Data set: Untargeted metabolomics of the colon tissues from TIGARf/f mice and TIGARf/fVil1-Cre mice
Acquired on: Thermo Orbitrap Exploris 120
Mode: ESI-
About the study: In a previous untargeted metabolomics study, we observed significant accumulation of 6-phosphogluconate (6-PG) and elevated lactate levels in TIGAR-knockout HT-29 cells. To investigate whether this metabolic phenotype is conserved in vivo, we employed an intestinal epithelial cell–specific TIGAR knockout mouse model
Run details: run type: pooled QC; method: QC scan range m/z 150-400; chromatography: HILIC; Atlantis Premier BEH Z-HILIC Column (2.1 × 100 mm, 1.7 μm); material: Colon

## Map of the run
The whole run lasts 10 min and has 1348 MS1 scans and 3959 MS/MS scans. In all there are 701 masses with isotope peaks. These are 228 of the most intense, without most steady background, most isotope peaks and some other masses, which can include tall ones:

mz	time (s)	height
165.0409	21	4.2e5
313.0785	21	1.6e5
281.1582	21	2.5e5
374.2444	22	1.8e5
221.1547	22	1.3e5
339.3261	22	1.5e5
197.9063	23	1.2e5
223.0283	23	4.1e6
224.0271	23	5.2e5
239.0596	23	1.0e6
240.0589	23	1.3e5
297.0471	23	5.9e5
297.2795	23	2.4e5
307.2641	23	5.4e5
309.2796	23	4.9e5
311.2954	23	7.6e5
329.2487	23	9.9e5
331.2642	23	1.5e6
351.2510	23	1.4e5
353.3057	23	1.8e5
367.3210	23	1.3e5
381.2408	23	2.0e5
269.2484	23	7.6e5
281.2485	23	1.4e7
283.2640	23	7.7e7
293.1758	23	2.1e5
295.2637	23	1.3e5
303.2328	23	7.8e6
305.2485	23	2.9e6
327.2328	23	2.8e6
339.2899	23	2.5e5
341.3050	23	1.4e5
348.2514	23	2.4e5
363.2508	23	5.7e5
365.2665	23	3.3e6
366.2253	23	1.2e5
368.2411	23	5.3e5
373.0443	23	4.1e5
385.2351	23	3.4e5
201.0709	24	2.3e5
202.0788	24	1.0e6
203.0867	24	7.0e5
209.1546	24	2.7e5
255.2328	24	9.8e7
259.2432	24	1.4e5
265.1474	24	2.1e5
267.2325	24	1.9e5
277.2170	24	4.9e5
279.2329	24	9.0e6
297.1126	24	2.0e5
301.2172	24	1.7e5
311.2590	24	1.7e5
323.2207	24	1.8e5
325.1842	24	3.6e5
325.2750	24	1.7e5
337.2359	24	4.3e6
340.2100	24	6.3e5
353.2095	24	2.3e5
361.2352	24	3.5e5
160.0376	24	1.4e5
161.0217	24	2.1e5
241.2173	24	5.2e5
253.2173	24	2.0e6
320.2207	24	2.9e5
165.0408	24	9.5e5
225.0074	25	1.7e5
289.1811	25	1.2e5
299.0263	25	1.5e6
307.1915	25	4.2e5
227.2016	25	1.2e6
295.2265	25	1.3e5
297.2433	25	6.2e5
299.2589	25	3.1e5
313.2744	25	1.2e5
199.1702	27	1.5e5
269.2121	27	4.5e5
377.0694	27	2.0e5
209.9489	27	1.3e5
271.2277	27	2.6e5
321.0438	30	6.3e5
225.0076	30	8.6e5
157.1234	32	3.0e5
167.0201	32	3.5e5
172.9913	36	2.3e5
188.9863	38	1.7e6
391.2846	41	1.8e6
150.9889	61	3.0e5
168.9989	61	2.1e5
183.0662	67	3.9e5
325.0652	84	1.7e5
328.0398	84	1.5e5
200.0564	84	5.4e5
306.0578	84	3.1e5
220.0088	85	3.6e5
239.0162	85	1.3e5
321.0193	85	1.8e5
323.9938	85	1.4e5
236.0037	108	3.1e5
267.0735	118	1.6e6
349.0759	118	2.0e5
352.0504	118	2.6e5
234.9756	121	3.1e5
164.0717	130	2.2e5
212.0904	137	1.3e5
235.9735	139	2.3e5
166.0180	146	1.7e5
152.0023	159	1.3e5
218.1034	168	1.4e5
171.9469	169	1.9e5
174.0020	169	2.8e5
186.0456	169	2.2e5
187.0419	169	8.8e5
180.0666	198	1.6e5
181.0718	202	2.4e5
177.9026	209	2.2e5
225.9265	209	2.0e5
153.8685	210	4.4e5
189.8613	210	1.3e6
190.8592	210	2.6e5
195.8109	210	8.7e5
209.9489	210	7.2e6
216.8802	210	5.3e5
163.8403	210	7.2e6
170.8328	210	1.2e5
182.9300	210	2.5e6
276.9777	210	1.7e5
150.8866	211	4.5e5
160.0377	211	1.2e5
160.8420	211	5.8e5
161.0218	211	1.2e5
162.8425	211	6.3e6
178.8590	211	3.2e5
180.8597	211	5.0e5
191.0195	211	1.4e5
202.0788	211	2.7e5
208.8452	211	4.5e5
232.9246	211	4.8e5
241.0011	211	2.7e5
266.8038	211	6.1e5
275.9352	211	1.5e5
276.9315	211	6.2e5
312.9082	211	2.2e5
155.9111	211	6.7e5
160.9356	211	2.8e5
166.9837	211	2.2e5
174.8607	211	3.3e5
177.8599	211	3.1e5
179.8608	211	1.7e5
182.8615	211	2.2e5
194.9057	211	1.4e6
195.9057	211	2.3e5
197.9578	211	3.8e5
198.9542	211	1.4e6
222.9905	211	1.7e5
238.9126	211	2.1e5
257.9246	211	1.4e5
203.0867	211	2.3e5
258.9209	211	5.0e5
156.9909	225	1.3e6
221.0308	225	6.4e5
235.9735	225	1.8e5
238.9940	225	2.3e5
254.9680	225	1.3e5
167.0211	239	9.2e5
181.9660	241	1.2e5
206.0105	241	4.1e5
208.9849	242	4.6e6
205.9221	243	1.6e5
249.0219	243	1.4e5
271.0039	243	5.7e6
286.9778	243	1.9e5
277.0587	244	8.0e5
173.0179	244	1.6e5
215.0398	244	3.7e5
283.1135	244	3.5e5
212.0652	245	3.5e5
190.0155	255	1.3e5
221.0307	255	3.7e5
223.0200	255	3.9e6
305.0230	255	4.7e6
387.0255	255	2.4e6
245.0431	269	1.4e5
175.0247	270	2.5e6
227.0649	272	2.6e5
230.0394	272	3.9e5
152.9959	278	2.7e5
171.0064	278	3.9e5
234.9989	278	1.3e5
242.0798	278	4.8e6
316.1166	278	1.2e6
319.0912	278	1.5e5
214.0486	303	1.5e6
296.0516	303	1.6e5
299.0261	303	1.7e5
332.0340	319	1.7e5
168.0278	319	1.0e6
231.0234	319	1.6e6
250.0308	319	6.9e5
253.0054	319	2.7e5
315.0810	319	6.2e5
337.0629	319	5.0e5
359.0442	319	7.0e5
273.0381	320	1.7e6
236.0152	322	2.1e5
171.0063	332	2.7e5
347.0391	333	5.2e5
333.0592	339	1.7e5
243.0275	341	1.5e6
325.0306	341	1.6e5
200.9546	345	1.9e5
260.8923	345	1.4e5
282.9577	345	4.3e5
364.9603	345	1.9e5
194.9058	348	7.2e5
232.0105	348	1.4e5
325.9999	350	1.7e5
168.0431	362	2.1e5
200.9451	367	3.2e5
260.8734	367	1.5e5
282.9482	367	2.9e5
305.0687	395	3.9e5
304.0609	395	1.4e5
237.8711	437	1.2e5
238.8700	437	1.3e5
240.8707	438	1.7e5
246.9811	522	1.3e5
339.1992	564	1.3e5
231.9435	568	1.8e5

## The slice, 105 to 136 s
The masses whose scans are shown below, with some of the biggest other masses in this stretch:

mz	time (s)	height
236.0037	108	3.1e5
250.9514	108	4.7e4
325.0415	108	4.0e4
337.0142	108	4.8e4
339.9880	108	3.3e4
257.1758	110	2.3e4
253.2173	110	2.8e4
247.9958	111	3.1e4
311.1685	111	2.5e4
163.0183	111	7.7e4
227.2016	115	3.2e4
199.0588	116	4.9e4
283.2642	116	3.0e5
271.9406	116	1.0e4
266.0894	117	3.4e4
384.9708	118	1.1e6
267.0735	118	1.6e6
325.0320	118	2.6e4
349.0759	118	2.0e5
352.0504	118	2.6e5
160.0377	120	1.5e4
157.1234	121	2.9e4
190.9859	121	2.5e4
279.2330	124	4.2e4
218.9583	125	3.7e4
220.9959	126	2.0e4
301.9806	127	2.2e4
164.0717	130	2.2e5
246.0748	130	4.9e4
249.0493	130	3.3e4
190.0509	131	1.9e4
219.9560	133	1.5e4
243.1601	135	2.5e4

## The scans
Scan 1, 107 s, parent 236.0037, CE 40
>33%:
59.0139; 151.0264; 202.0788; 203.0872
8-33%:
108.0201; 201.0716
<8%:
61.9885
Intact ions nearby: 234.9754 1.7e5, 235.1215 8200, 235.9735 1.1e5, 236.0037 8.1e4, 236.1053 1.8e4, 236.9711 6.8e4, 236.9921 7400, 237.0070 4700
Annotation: No annotation. The spectrum may be mixed.

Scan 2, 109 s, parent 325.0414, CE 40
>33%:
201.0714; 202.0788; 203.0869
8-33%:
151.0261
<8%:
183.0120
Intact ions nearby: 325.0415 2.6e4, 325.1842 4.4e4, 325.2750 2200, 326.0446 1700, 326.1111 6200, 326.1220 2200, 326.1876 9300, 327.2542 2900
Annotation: Candidate ion formulas, none certain: C13H14N2O4PS- 0.38. The spectrum may be mixed.

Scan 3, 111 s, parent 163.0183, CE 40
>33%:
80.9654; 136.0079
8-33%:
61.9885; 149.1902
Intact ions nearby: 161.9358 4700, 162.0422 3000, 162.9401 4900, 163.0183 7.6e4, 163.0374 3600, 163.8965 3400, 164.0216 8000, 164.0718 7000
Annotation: Ion formula C4H7N2O3S-; adduct and structure open.
Peaks:
  136.0079 C3H6NO3S- (HCN lost)
  80.9654 HO3S- (C4H6N2 lost)

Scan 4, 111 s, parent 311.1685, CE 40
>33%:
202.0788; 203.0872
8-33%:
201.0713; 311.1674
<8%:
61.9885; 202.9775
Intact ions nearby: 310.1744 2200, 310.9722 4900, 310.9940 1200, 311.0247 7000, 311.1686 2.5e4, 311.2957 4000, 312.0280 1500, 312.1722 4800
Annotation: Tentative composition C17H27O3S-. Some main peaks are unassigned, so the spectrum may be mixed.

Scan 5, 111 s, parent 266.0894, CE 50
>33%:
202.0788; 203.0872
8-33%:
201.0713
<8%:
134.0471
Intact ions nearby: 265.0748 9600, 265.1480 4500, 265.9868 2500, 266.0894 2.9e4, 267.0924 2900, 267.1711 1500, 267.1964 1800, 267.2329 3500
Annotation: Tentative composition C10H12N5O4-. Some main peaks are unassigned, so the spectrum may be mixed.

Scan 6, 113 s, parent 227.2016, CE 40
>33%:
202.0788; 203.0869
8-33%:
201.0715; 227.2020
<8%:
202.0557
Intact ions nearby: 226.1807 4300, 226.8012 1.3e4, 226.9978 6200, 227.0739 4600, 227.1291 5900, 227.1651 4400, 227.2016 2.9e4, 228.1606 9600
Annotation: Ion formula C14H27O2-; adduct and structure open. Some main peaks are unassigned, so the spectrum may be mixed. The spectrum may be mixed.

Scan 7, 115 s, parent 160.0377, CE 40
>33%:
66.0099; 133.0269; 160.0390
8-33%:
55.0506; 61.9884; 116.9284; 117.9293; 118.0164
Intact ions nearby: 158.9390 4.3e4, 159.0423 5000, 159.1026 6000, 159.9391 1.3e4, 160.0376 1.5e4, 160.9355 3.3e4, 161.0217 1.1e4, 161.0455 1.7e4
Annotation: Ion formula C5H2N7-; adduct and structure open.

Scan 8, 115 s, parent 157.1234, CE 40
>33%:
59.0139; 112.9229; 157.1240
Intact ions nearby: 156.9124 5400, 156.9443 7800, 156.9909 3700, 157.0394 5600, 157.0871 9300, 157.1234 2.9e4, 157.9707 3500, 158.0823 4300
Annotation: Likely formula C9H18O2 ([M-H]-, ion C9H17O2-).
Ranked candidates for C9H18O2 [M-H]-:
  4% 3-ethyl-3,4-dimethylpentanoic acid, CCC(C)(CC(=O)O)C(C)C
  4% 3,5,5-trimethyl-hexanoic acid, CC(CC(=O)O)CC(C)(C)C
  4% Heptyl acetate, CCCCCCCOC(C)=O
  88% not listed
Peaks:
  157.1240 C9H17O2- precursor
  59.0139 C2H3O2- (C7H14 lost)

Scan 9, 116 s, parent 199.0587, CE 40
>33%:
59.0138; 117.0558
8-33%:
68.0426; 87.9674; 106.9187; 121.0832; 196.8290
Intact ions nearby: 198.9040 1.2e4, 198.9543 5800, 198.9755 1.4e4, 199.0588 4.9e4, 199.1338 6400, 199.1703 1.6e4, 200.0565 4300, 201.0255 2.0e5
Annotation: No annotation. The spectrum may be mixed.

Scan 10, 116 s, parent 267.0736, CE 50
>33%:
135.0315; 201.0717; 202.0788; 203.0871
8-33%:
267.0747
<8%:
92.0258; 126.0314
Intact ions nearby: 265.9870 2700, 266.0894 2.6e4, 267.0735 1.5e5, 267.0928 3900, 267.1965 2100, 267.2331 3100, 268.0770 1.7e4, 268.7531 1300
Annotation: Mass differences fit C5H8O4 to 135.0315.

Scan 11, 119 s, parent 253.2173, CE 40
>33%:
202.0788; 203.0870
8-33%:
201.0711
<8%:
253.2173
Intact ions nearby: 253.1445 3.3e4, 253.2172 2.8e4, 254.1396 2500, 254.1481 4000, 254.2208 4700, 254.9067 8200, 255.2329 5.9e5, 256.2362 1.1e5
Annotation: Likely formula C16H30O2 ([M-H]-, ion C16H29O2-). Some main peaks are unassigned, so the spectrum may be mixed. The spectrum may be mixed.

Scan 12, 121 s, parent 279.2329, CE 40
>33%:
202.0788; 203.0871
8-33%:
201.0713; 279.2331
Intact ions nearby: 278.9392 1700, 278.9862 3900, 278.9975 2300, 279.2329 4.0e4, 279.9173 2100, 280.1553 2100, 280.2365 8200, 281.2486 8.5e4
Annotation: Tentative composition C18H31O2-. Some main peaks are unassigned, so the spectrum may be mixed.

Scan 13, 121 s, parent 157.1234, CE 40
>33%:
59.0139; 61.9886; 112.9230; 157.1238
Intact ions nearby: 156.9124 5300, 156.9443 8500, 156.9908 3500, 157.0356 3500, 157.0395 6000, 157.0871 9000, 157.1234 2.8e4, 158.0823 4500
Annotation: Ion formula C9H17O2-; adduct and structure open.
Peaks:
  157.1238 C9H17O2- precursor
  59.0139 C2H3O2- (C7H14 lost)

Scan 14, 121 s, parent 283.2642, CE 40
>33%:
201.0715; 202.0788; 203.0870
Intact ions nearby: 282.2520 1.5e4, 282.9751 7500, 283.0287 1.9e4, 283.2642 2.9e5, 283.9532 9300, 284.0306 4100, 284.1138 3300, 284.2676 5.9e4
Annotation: Ion formula C18H35O2-; adduct and structure open. Some main peaks are unassigned, so the spectrum may be mixed.

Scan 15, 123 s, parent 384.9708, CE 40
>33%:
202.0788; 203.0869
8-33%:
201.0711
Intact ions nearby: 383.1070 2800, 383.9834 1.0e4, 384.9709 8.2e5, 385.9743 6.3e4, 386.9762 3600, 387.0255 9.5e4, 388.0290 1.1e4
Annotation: Candidate ion formulas, none certain: C16H11Cl2O5S- 0.17.

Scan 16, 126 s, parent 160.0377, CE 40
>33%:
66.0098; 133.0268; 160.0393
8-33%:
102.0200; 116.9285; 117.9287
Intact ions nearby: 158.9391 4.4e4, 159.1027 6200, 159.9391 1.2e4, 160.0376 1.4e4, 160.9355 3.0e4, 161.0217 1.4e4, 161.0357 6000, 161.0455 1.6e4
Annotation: Likely formula C5H3N7 ([M-H]-, ion C5H2N7-).
Ranked candidates for C5H3N7 [M-H]-:
  6% N#CNc1nc(N)nc(C#N)n1 (in silico)
  5% N#Cc1nc(-n2cnnc2)n[nH]1 (in silico)
  89% not listed

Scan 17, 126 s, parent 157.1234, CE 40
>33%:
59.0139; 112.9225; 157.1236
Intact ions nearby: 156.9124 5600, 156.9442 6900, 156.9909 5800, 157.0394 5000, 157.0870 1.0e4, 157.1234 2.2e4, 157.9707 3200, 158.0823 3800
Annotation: Likely formula C9H18O2 ([M-H]-, ion C9H17O2-).
Ranked candidates for C9H18O2 [M-H]-:
  4% 3-ethyl-3,4-dimethylpentanoic acid, CCC(C)(CC(=O)O)C(C)C
  4% 3,5,5-trimethyl-hexanoic acid, CC(CC(=O)O)CC(C)(C)C
  4% Heptyl acetate, CCCCCCCOC(C)=O
  88% not listed
Peaks:
  157.1236 C9H17O2- precursor
  59.0139 C2H3O2- (C7H14 lost)

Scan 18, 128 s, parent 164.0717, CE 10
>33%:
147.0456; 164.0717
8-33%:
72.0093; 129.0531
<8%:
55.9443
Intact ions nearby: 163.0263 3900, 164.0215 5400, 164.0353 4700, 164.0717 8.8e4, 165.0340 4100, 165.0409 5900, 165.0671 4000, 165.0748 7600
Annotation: Likely formula C9H11NO2 ([M-H]-, ion C9H10NO2-).
Ranked candidates for C9H11NO2 [M-H]-:
  43% Phenylalanine, NC(Cc1ccccc1)C(=O)O
  57% not listed
Peaks:
  164.0717 C9H10NO2- precursor
  147.0456 C9H7O2- (NH3 lost)
  72.0093 C2H2NO2- (C7H8 lost)

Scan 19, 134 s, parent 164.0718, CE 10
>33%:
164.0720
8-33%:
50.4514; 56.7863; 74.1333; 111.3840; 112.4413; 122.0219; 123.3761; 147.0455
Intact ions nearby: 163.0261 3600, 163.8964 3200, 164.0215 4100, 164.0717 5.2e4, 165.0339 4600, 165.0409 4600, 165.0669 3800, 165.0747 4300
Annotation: Ion formula C9H10NO2-; adduct and structure open. This scan alone may not settle the call.

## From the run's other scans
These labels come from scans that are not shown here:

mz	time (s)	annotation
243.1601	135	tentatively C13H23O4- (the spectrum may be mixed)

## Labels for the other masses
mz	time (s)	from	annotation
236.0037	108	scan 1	unknown
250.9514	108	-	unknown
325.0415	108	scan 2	unknown
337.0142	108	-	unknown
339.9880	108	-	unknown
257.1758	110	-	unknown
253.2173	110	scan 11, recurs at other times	probably C16H30O2 [M-H]- (the spectrum may be mixed) (perhaps background, or a peak's tail)
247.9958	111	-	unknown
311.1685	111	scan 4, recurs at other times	tentatively C17H27O3S- (the spectrum may be mixed) (perhaps background, or a peak's tail)
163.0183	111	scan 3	C4H7N2O3S-
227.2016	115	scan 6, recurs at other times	probably C14H27O2- (the spectrum may be mixed) (perhaps background, or a peak's tail)
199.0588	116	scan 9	unknown
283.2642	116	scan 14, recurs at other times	probably C18H35O2- (the spectrum may be mixed) (perhaps background, or a peak's tail)
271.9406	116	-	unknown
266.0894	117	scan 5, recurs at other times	tentatively C10H12N5O4- (the spectrum may be mixed) (perhaps background, or a peak's tail)
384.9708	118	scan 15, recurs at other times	unknown (perhaps background, or a peak's tail)
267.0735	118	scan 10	unknown
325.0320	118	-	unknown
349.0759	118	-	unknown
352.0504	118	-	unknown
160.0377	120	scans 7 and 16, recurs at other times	probably C5H3N7 [M-H]- (perhaps background, or a peak's tail)
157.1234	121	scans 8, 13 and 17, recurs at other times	probably C9H18O2 [M-H]- (perhaps background, or a peak's tail)
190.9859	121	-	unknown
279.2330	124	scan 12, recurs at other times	tentatively C18H31O2- (the spectrum may be mixed) (perhaps background, or a peak's tail)
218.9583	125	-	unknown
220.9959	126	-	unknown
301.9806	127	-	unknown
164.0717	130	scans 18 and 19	probably C9H11NO2 [M-H]-
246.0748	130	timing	probably [M-H+CH3COONa]- of the molecule that gives 164.0717 (C9H11NO2)
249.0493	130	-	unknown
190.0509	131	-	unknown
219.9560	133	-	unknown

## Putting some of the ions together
- At 130 s, 2 masses probably come from one molecule, C9H11NO2: 164.0717 [M-H]- and 246.0748 [M-H+CH3COONa]-.